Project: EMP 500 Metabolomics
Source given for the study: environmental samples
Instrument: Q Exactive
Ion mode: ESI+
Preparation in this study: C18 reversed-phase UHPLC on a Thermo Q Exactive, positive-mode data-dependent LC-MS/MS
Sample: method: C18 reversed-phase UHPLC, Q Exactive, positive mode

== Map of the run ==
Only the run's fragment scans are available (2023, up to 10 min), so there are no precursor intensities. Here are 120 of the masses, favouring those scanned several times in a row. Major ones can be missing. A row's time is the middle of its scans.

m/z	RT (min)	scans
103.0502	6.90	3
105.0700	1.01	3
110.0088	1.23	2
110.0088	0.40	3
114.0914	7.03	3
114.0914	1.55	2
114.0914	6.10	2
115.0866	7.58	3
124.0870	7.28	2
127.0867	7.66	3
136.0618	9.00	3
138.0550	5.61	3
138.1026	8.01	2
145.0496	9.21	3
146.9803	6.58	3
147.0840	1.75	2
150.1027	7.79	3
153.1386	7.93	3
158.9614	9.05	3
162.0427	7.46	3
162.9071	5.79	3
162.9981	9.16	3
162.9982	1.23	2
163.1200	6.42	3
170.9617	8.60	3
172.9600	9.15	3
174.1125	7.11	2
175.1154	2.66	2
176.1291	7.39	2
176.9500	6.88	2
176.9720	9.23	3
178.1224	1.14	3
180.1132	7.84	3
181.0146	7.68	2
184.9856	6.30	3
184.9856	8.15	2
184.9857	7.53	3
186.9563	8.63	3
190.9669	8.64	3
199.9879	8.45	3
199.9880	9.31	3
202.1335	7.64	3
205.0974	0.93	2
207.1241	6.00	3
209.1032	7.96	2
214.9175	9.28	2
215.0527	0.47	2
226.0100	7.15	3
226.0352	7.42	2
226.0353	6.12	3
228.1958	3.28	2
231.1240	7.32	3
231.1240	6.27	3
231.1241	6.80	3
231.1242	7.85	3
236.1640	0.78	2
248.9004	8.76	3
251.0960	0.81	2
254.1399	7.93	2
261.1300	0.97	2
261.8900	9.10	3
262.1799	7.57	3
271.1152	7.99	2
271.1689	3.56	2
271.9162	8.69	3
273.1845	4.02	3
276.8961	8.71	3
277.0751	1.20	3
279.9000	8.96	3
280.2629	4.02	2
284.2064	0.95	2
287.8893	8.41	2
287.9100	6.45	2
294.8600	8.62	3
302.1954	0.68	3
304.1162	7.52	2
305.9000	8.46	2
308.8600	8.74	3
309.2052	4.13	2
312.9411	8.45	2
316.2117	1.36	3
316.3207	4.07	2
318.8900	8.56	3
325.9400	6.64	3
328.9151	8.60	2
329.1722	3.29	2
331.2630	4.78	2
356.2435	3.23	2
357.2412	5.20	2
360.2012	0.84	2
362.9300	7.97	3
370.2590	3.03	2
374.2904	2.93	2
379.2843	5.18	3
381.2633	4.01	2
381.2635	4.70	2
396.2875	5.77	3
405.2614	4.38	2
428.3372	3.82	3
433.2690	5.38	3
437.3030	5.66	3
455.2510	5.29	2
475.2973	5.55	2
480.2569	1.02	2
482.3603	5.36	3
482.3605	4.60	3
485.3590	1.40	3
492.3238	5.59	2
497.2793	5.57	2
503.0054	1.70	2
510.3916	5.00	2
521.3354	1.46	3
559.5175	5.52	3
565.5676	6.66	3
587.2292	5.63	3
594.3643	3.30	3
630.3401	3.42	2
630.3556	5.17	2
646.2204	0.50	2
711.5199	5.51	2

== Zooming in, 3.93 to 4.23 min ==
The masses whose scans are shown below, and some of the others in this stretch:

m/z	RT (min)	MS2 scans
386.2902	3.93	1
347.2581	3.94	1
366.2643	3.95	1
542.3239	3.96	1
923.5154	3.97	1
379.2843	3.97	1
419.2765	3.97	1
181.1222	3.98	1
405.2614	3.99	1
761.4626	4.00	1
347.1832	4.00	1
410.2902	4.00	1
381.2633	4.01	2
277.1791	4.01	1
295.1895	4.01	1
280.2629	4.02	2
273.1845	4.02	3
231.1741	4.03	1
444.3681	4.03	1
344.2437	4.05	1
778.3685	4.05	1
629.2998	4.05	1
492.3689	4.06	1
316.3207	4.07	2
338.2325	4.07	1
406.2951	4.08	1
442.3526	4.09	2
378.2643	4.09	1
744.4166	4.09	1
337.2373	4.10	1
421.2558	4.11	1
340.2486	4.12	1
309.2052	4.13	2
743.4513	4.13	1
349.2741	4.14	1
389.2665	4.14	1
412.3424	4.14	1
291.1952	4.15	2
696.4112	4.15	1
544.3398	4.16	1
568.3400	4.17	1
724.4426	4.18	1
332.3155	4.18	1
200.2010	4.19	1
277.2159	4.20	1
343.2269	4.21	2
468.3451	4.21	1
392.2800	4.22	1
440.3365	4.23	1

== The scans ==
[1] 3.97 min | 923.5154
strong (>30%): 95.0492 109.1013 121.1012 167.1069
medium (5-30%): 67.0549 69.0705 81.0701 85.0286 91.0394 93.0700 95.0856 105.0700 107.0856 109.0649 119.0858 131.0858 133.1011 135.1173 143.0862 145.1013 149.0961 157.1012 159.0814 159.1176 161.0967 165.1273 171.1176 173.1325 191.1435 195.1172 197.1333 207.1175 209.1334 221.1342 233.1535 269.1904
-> Low-mass fragments fit 173.1325 C13H17+, 171.1176 C13H15+, 159.1176 C12H15+, 157.1012 C12H13+, 145.1013 C11H13+, 143.0862 C11H11+, 135.1173 C10H15+, 133.1011 C10H13+, 131.0858 C10H11+, 121.1012 C9H13+, 119.0858 C9H11+, 109.1013 C8H13+, 109.0649 C7H9O+, 107.0856 C8H11+, 105.0700 C8H9+, 95.0856 C7H11+, 95.0492 C6H7O+, 93.0700 C7H9+, 91.0394 C3H7O3+, 85.0286 C4H5O2+, 81.0701 C6H9+, 69.0705 C5H9+, 67.0549 C5H7+. No confident formula. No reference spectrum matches.

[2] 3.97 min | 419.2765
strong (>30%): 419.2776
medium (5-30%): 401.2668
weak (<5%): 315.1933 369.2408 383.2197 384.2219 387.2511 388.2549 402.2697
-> C23H40NaO5+; most likely C23H40O5 as [M+Na]+. No structure assigned. Estimated probability 0.95.
Assigned peaks: 315.1933 = C18H28NaO3+ loss of C5H12O2; 387.2511 = C22H36NaO4+ loss of CH4O; 401.2668 = C23H38NaO4+ loss of H2O; 419.2776 = C23H40NaO5+ precursor

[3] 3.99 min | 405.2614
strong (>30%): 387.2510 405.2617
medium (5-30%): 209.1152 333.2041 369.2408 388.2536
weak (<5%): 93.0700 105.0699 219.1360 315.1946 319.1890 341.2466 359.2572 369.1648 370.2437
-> C22H38NaO5+; most likely C22H38O5 as [M+Na]+. No structure assigned. Estimated probability 0.93. Class: Fatty Acyls.
Structure candidates for C22H38O5 [M+Na]+, most likely first: CCCCCCC=CC1C(CC=CCCC(O)(O)C(=O)O)CCC1COC, p=7%; 15(R)-15-methyl Prostaglandin F2-alpha methyl ester, CCCCCC(C)(O)C=CC1C(O)CC(O)C1CC=CCCCC(=O)OC, p=4%; CCCC(C)(C)CCC=CC1CCC(=O)C1CCCCCC(O)(O)C(=O)O, p=4%; 16,16-dimethyl Prostaglandin E1, CCCCC(C)(C)C(O)C=CC1C(O)CC(=O)C1CCCCCCC(=O)O, p=3%; not listed, p=82%
Assigned peaks: 209.1152 = C10H18NaO3+ loss of C12H20O2; 219.1360 = C12H20NaO2+ loss of C10H18O3; 333.2041 = C18H30NaO4+ loss of C4H8O; 341.2466 = C21H34NaO2+ loss of CH2O2 + H2O; 359.2572 = C21H36NaO3+ loss of CH2O2; 387.2510 = C22H36NaO4+ loss of H2O; 405.2617 = C22H38NaO5+ precursor

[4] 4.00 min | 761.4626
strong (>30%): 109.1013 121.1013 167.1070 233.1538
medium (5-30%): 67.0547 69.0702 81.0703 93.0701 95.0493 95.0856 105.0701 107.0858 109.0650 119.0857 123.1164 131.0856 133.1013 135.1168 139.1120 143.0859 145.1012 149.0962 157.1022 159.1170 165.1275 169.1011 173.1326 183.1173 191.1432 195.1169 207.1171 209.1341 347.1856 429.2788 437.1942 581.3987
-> Losses from the precursor: C6H12O6 to 581.3987. Low-mass fragments fit 173.1326 C13H17+, 169.1011 C13H13+, 159.1170 C12H15+, 145.1012 C11H13+, 143.0859 C11H11+, 139.1120 C9H15O+, 135.1168 C10H15+, 133.1013 C10H13+, 131.0856 C10H11+, 123.1164 C9H15+, 121.1013 C9H13+, 119.0857 C9H11+, 109.1013 C8H13+, 109.0650 C7H9O+, 107.0858 C8H11+, 105.0701 C8H9+, 95.0856 C7H11+, 95.0493 C6H7O+, 93.0701 C7H9+, 81.0703 C6H9+, 69.0702 C5H9+, 67.0547 C5H7+. No confident formula. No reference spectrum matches.

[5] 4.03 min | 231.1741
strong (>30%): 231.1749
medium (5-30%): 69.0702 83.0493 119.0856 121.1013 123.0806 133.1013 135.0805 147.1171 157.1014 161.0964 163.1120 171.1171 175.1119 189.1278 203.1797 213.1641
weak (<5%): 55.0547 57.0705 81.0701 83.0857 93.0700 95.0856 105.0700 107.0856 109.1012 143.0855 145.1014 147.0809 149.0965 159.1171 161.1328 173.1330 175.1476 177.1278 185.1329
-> Composition C16H23O+; not identified further. Estimated probability 1.00.
Assigned peaks: 55.0547 = C4H7+ loss of C12H16O; 57.0705 = C4H9+ loss of C12H14O; 69.0702 = C5H9+ loss of C11H14O; 81.0701 = C6H9+ loss of C10H14O; 83.0493 = C5H7O+ loss of C11H16; 83.0857 = C6H11+ loss of C10H12O; 93.0700 = C7H9+ loss of C9H14O; 95.0856 = C7H11+ loss of C9H12O; 105.0700 = C8H9+ loss of C8H14O; 107.0856 = C8H11+ loss of C8H12O; 109.1012 = C8H13+ loss of C8H10O; 119.0856 = C9H11+ loss of C7H12O; 121.1013 = C9H13+ loss of C7H10O; 123.0806 = C8H11O+ loss of C8H12; 133.1013 = C10H13+ loss of C6H10O; 135.0805 = C9H11O+ loss of C7H12; 143.0855 = C11H11+ loss of C5H12O; 145.1014 = C11H13+ loss of C5H10O; 147.0809 = C10H11O+ loss of C6H12; 147.1171 = C11H15+ loss of C5H8O; 149.0965 = C10H13O+ loss of C6H10; 157.1014 = C12H13+ loss of C4H10O; 159.1171 = C12H15+ loss of C4H8O; 161.0964 = C11H13O+ loss of C5H10; 161.1328 = C12H17+ loss of C4H6O; 163.1120 = C11H15O+ loss of C5H8; 171.1171 = C13H15+ loss of C3H8O; 173.1330 = C13H17+ loss of C3H6O; 175.1119 = C12H15O+ loss of C4H8; 175.1476 = C13H19+ loss of C3H4O; 177.1278 = C12H17O+ loss of C4H6; 185.1329 = C14H17+ loss of C2H6O; 189.1278 = C13H17O+ loss of C3H6; 203.1797 = C15H23+ loss of CO; 213.1641 = C16H21+ loss of H2O; 231.1749 = C16H23O+ precursor

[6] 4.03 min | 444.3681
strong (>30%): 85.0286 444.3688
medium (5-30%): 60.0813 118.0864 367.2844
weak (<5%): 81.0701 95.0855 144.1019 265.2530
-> Fragments are those of a acylcarnitine. Mass fits CAR 18:0;O, C25H49NO5, as [M+H]+.
Assigned peaks: 60.0813 = C3H10N+; 85.0286 = C4H5O2+; 118.0864 = C5H12NO2+; 367.2844 = C22H39O4+; 444.3688 = C25H50NO5+ precursor

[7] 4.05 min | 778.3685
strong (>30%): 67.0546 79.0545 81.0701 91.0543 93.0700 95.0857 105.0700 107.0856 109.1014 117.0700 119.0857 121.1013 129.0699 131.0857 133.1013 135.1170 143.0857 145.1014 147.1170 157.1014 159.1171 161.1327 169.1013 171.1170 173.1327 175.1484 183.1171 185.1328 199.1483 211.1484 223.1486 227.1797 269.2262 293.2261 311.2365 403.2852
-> Low-mass fragments fit 173.1327 C13H17+, 171.1170 C13H15+, 169.1013 C13H13+, 161.1327 C12H17+, 159.1171 C12H15+, 157.1014 C12H13+, 147.1170 C11H15+, 145.1014 C11H13+, 143.0857 C11H11+, 135.1170 C10H15+, 133.1013 C10H13+, 131.0857 C10H11+, 129.0699 C10H9+, 121.1013 C9H13+, 119.0857 C9H11+, 117.0700 C9H9+, 109.1014 C8H13+, 107.0856 C8H11+, 105.0700 C8H9+, 95.0857 C7H11+, 93.0700 C7H9+, 91.0543 C7H7+, 81.0701 C6H9+, 79.0545 C6H7+, 67.0546 C5H7+. Often a marker: 91.0543 (benzyl or tropylium); isomers are possible. No confident formula. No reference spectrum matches.

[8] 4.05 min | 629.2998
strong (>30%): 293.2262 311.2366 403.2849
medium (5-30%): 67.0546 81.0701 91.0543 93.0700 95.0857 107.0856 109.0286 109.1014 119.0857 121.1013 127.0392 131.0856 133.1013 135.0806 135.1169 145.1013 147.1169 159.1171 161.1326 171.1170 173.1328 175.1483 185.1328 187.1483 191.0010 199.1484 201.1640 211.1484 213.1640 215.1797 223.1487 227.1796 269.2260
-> A weak lead: SQMG 22:6, C31H48O11S, [M+H]+. Estimated probability 0.51.
Assigned peaks: 67.0546 = C5H7+; 81.0701 = C6H9+; 91.0543 = C7H7+; 93.0700 = C7H9+; 95.0857 = C7H11+; 107.0856 = C8H11+; 109.0286 = C6H5O2+; 109.1014 = C8H13+; 119.0857 = C9H11+; 121.1013 = C9H13+; 127.0392 = C6H7O3+; 131.0856 = C10H11+; 133.1013 = C10H13+; 135.0806 = C9H11O+; 135.1169 = C10H15+; 145.1013 = C11H13+; 147.1169 = C11H15+; 159.1171 = C12H15+; 161.1326 = C12H17+; 171.1170 = C13H15+; 173.1328 = C13H17+; 175.1483 = C13H19+; 185.1328 = C14H17+; 187.1483 = C14H19+; 191.0010 = C6H7O5S+; 199.1484 = C15H19+; 201.1640 = C15H21+; 211.1484 = C16H19+; 213.1640 = C16H21+; 215.1797 = C16H23+; 223.1487 = C17H19+; 227.1796 = C17H23+; 269.2260 = C20H29+; 293.2262 = C22H29+; 311.2366 = C22H31O+; 403.2849 = C25H39O4+

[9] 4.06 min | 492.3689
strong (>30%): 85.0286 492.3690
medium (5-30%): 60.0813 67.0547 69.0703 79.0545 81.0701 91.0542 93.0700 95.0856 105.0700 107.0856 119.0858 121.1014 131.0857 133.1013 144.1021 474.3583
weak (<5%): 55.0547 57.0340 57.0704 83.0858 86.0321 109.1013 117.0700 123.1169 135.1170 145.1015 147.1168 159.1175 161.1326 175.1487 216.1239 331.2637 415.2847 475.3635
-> Level 3: CAR 22:4;O | C29H49NO5 | [M+H]+.
Assigned peaks: 55.0547 = C4H7+; 60.0813 = C3H10N+; 67.0547 = C5H7+; 69.0703 = C5H9+; 79.0545 = C6H7+; 81.0701 = C6H9+; 85.0286 = C4H5O2+; 91.0542 = C7H7+; 93.0700 = C7H9+; 95.0856 = C7H11+; 105.0700 = C8H9+; 107.0856 = C8H11+; 109.1013 = C8H13+; 119.0858 = C9H11+; 121.1014 = C9H13+; 131.0857 = C10H11+; 133.1013 = C10H13+; 135.1170 = C10H15+; 144.1021 = C7H14NO2+; 145.1015 = C11H13+; 147.1168 = C11H15+; 474.3583 = C29H48NO4+ loss of H2O; 492.3690 = C29H50NO5+ precursor

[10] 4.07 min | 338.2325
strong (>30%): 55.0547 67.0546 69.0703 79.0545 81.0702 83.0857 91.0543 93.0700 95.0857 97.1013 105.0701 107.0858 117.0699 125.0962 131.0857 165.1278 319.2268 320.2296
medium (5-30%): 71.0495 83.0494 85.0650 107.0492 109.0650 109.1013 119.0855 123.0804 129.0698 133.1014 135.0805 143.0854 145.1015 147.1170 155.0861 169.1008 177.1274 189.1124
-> Low-mass fragments fit 165.1278 C11H17O+, 147.1170 C11H15+, 145.1015 C11H13+, 133.1014 C10H13+, 131.0857 C10H11+, 129.0698 C10H9+, 125.0962 C8H13O+, 119.0855 C9H11+, 117.0699 C9H9+, 109.1013 C8H13+, 109.0650 C7H9O+, 107.0858 C8H11+, 105.0701 C8H9+, 97.1013 C7H13+, 95.0857 C7H11+, 93.0700 C7H9+, 91.0543 C7H7+, 85.0650 C5H9O+, 83.0857 C6H11+, 83.0494 C5H7O+, 81.0702 C6H9+, 79.0545 C6H7+, 71.0495 C4H7O+, 69.0703 C5H9+, 67.0546 C5H7+, 55.0547 C4H7+. Often a marker: 91.0543 (benzyl or tropylium); isomers are possible. No confident formula. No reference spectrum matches.

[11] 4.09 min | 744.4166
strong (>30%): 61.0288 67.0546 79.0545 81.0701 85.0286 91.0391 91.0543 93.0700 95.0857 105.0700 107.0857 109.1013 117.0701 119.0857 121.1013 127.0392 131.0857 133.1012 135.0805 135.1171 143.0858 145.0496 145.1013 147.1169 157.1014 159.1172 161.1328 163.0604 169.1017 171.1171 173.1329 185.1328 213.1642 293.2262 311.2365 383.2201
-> Composition C37H62NO14+; not identified further. Estimated probability 0.93.
Assigned peaks: 61.0288 = C2H5O2+; 67.0546 = C5H7+; 79.0545 = C6H7+; 81.0701 = C6H9+; 85.0286 = C4H5O2+; 91.0391 = C3H7O3+; 91.0543 = C7H7+; 93.0700 = C7H9+; 95.0857 = C7H11+; 105.0700 = C8H9+; 107.0857 = C8H11+; 109.1013 = C8H13+; 117.0701 = C9H9+; 119.0857 = C9H11+; 121.1013 = C9H13+; 127.0392 = C6H7O3+; 131.0857 = C10H11+; 133.1012 = C10H13+; 135.0805 = C9H11O+; 135.1171 = C10H15+; 143.0858 = C11H11+; 145.0496 = C6H9O4+; 145.1013 = C11H13+; 147.1169 = C11H15+; 157.1014 = C12H13+; 159.1172 = C12H15+; 161.1328 = C12H17+; 163.0604 = C6H11O5+; 169.1017 = C13H13+; 171.1171 = C13H15+; 173.1329 = C13H17+; 185.1328 = C14H17+; 213.1642 = C16H21+; 293.2262 = C22H29+; 311.2365 = C22H31O+; 383.2201 = C24H31O4+

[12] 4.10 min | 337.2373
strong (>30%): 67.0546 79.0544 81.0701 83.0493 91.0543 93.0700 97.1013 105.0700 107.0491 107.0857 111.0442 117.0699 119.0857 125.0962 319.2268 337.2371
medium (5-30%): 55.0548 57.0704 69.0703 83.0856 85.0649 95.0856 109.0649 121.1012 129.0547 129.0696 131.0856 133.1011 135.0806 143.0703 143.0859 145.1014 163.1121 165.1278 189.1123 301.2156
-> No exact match. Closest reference: FA 18:2;O3 ([M+H-2H2O]+ 293.2111), shifted by +44.0262 (+C2H4O). That gives C20H33O4+. Treat the relationship as a lead only.
Assigned peaks: 55.0548 = C4H7+; 67.0546 = C5H7+; 69.0703 = C5H9+; 79.0544 = C6H7+; 81.0701 = C6H9+; 83.0856 = C6H11+; 91.0543 = C7H7+; 93.0700 = C7H9+; 95.0856 = C7H11+; 97.1013 = C7H13+; 105.0700 = C8H9+; 107.0491 = C7H7O+; 107.0857 = C8H11+; 109.0649 = C7H9O+; 117.0699 = C9H9+; 119.0857 = C9H11+; 121.1012 = C9H13+; 125.0962 = C8H13O+; 131.0856 = C10H11+; 133.1011 = C10H13+; 135.0806 = C9H11O+; 145.1014 = C11H13+ loss of C9H20O4; 163.1121 = C11H15O+ loss of C9H18O3; 165.1278 = C11H17O+ loss of C9H16O3; 189.1123 = C9H17O4+ loss of C11H16; 301.2156 = C20H29O2+ loss of 2 H2O; 319.2268 = C20H31O3+ loss of H2O; 337.2371 = C20H33O4+ precursor

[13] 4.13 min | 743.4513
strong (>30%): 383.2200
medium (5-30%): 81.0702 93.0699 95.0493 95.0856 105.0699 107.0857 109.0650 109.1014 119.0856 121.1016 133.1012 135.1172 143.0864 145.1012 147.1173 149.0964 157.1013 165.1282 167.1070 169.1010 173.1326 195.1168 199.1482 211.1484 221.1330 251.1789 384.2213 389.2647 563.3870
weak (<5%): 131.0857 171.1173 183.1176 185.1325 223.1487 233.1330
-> Low-mass fragments fit 173.1326 C13H17+, 169.1010 C13H13+, 165.1282 C11H17O+, 157.1013 C12H13+, 149.0964 C10H13O+, 147.1173 C11H15+, 145.1012 C11H13+, 143.0864 C11H11+, 135.1172 C10H15+, 133.1012 C10H13+, 121.1016 C9H13+, 119.0856 C9H11+, 109.1014 C8H13+, 109.0650 C7H9O+, 107.0857 C8H11+, 105.0699 C8H9+, 95.0856 C7H11+, 95.0493 C6H7O+, 93.0699 C7H9+, 81.0702 C6H9+. No confident formula. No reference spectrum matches.

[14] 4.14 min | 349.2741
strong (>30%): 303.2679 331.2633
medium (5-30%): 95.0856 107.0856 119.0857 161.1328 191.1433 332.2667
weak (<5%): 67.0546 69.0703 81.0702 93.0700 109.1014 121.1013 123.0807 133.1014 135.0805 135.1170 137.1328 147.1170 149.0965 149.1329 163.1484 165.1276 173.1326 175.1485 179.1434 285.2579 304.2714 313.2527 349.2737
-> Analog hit: Prostaglandin A1 | CCCCCC(O)C=CC1C=CC(=O)C1CCCCCCC(=O)O | [M+H-H2O]+ | delta +30.0470 | +C2H6. Ion formula C22H37O3+. The scaffold is a hypothesis.
Assigned peaks: 67.0546 = C5H7+; 69.0703 = C5H9+; 81.0702 = C6H9+; 93.0700 = C7H9+; 95.0856 = C7H11+; 107.0856 = C8H11+; 109.1014 = C8H13+; 119.0857 = C9H11+; 121.1013 = C9H13+; 123.0807 = C8H11O+; 133.1014 = C10H13+; 135.0805 = C9H11O+; 135.1170 = C10H15+; 137.1328 = C10H17+; 147.1170 = C11H15+; 149.1329 = C11H17+; 161.1328 = C12H17+ loss of C10H20O3; 163.1484 = C12H19+ loss of C10H18O3; 165.1276 = C11H17O+ loss of C11H20O2; 173.1326 = C13H17+ loss of C9H20O3; 175.1485 = C13H19+ loss of C9H18O3; 191.1433 = C13H19O+ loss of C9H18O2; 285.2579 = C21H33+ loss of CH2O2 + H2O; 303.2679 = C21H35O+ loss of CH2O2; 313.2527 = C22H33O+ loss of 2 H2O; 331.2633 = C22H35O2+ loss of H2O; 349.2737 = C22H37O3+ precursor

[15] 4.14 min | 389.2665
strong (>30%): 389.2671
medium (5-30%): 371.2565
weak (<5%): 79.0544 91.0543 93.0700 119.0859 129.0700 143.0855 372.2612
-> C22H38NaO4+; most likely C22H38O4 as [M+Na]+. No structure assigned. Estimated probability 0.97.
Structure candidates for C22H38O4 [M+Na]+, most likely first: C=CC(O)(CC=CC1C(O)CC(=O)C1CCCCCCCO)CCCC, p=15%; CCCCCC(O)C=CC1C(CCCCCCC(=O)O)=C(CC)CC1O, p=7%; 7-[2-(3-hydroxydec-1-enyl)-5-oxocyclopentyl]heptanoic acid, CCCCCCCC(O)C=CC1CCC(=O)C1CCCCCCC(=O)O, p=6%; CCCCC(C)(O)CC=CC1C(O)CC(=O)C1CCCCCCC(C)=O, p=4%; CCC1CC(C)(C(O)C=CC2C(O)CC(=O)C2CCCCCCCO)C1, p=3%; not listed, p=65%
Assigned peaks: 79.0544 = C6H7+; 91.0543 = C7H7+; 93.0700 = C7H9+; 119.0859 = C9H11+; 129.0700 = C10H9+; 143.0855 = C11H11+; 371.2565 = C22H36NaO3+ loss of H2O; 389.2671 = C22H38NaO4+ precursor

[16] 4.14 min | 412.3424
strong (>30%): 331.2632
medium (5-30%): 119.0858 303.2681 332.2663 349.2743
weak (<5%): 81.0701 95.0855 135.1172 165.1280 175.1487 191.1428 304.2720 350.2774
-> C24H46NO4+; most likely C24H42O4 as [M+NH4]+. No structure assigned. Estimated probability 0.96.
Assigned peaks: 119.0858 = C9H11+; 303.2681 = C21H35O+; 331.2632 = C22H35O2+; 349.2743 = C22H37O3+

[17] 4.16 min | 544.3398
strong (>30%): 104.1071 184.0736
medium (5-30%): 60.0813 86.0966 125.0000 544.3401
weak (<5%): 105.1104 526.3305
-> lysophosphatidylcholine; LPC 20:4; C28H50NO7P; [M+H]+.
Assigned peaks: 60.0813 = C3H10N+; 86.0966 = C5H12N+; 104.1071 = C5H14NO+; 125.0000 = C2H6O4P+; 184.0736 = C5H15NO4P+; 544.3401 = C28H51NO7P+ precursor

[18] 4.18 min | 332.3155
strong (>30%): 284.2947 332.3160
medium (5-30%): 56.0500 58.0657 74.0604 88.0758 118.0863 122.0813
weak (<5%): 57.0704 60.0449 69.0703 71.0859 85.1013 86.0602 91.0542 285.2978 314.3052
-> Ion formula probably C19H42NO3+. Estimated probability 0.82.
Assigned peaks: 56.0500 = C3H6N+; 57.0704 = C4H9+; 58.0657 = C3H8N+; 71.0859 = C5H11+; 74.0604 = C3H8NO+; 85.1013 = C6H13+; 86.0602 = C4H8NO+; 88.0758 = C4H10NO+; 118.0863 = C5H12NO2+; 122.0813 = C4H12NO3+; 284.2947 = C18H38NO+ loss of CH4O2; 314.3052 = C19H40NO2+ loss of H2O; 332.3160 = C19H42NO3+ precursor

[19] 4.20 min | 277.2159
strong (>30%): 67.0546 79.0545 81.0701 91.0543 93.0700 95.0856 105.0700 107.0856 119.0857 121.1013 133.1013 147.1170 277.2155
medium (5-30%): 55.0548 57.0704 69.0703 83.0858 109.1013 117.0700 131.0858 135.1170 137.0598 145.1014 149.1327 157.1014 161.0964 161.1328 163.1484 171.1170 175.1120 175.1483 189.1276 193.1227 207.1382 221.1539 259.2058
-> Composition C18H29O2+; not identified further. Estimated probability 1.00.
Assigned peaks: 55.0548 = C4H7+; 57.0704 = C4H9+; 67.0546 = C5H7+; 69.0703 = C5H9+; 79.0545 = C6H7+ loss of C12H22O2; 81.0701 = C6H9+ loss of C12H20O2; 83.0858 = C6H11+ loss of C12H18O2; 91.0543 = C7H7+ loss of C11H22O2; 93.0700 = C7H9+ loss of C11H20O2; 95.0856 = C7H11+ loss of C11H18O2; 105.0700 = C8H9+ loss of C10H20O2; 107.0856 = C8H11+ loss of C10H18O2; 109.1013 = C8H13+ loss of C10H16O2; 117.0700 = C9H9+ loss of C9H20O2; 119.0857 = C9H11+ loss of C9H18O2; 121.1013 = C9H13+ loss of C9H16O2; 131.0858 = C10H11+ loss of C8H18O2; 133.1013 = C10H13+ loss of C8H16O2; 135.1170 = C10H15+ loss of C8H14O2; 137.0598 = C8H9O2+ loss of C10H20; 145.1014 = C11H13+ loss of C7H16O2; 147.1170 = C11H15+ loss of C7H14O2; 149.1327 = C11H17+ loss of C7H12O2; 161.0964 = C11H13O+ loss of C7H16O; 161.1328 = C12H17+ loss of C6H12O2; 163.1484 = C12H19+ loss of C6H10O2; 175.1120 = C12H15O+ loss of C6H14O; 175.1483 = C13H19+ loss of C5H10O2; 189.1276 = C13H17O+ loss of C5H12O; 193.1227 = C12H17O2+ loss of C6H12; 207.1382 = C13H19O2+ loss of C5H10; 221.1539 = C14H21O2+ loss of C4H8; 259.2058 = C18H27O+ loss of H2O; 277.2155 = C18H29O2+ precursor

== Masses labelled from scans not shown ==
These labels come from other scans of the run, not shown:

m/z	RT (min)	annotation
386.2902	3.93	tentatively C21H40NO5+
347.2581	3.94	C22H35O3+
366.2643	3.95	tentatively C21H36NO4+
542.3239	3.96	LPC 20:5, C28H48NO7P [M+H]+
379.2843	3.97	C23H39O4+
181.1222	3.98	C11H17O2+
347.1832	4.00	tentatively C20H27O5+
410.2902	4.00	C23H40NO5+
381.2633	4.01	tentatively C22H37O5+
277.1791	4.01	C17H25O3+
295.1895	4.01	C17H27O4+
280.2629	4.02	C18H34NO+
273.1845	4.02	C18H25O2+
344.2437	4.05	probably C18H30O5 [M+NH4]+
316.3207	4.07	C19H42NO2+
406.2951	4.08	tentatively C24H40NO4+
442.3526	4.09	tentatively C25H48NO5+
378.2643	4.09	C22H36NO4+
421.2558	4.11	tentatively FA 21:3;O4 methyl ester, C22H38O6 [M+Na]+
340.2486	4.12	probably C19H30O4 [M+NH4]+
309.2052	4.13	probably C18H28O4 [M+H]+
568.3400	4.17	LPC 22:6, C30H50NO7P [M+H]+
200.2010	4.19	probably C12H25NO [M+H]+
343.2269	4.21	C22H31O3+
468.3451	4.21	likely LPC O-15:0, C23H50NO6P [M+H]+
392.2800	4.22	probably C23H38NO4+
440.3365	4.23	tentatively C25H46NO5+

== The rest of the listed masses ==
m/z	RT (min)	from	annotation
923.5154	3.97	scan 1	no label
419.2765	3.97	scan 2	probably C23H40O5 [M+Na]+
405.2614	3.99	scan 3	probably C22H38O5 [M+Na]+
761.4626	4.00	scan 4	no label
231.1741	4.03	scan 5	C16H23O+
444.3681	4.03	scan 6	CAR 18:0;O, C25H49NO5 [M+H]+
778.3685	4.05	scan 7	no label
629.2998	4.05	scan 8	tentatively SQMG 22:6, C31H48O11S [M+H]+
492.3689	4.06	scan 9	CAR 22:4;O, C29H49NO5 [M+H]+
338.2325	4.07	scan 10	no label
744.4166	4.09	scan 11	C37H62NO14+
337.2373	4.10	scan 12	C20H33O4+
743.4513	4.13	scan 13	no label
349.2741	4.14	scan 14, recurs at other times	C22H37O3+ (perhaps background, or a peak's tail)
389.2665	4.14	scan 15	probably C22H38O4 [M+Na]+
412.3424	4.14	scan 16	probably C24H42O4 [M+NH4]+
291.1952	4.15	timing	probably [M+H-H2O]+ of the molecule that gives 309.2052 (C18H28O4)
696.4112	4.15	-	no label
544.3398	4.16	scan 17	LPC 20:4, C28H50NO7P [M+H]+
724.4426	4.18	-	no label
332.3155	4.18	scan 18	tentatively C19H42NO3+
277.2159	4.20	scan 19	C18H29O2+

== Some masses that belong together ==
- At 4.13 min, 2 masses probably come from one molecule, C18H28O4: 309.2052 [M+H]+ and 291.1952 [M+H-H2O]+.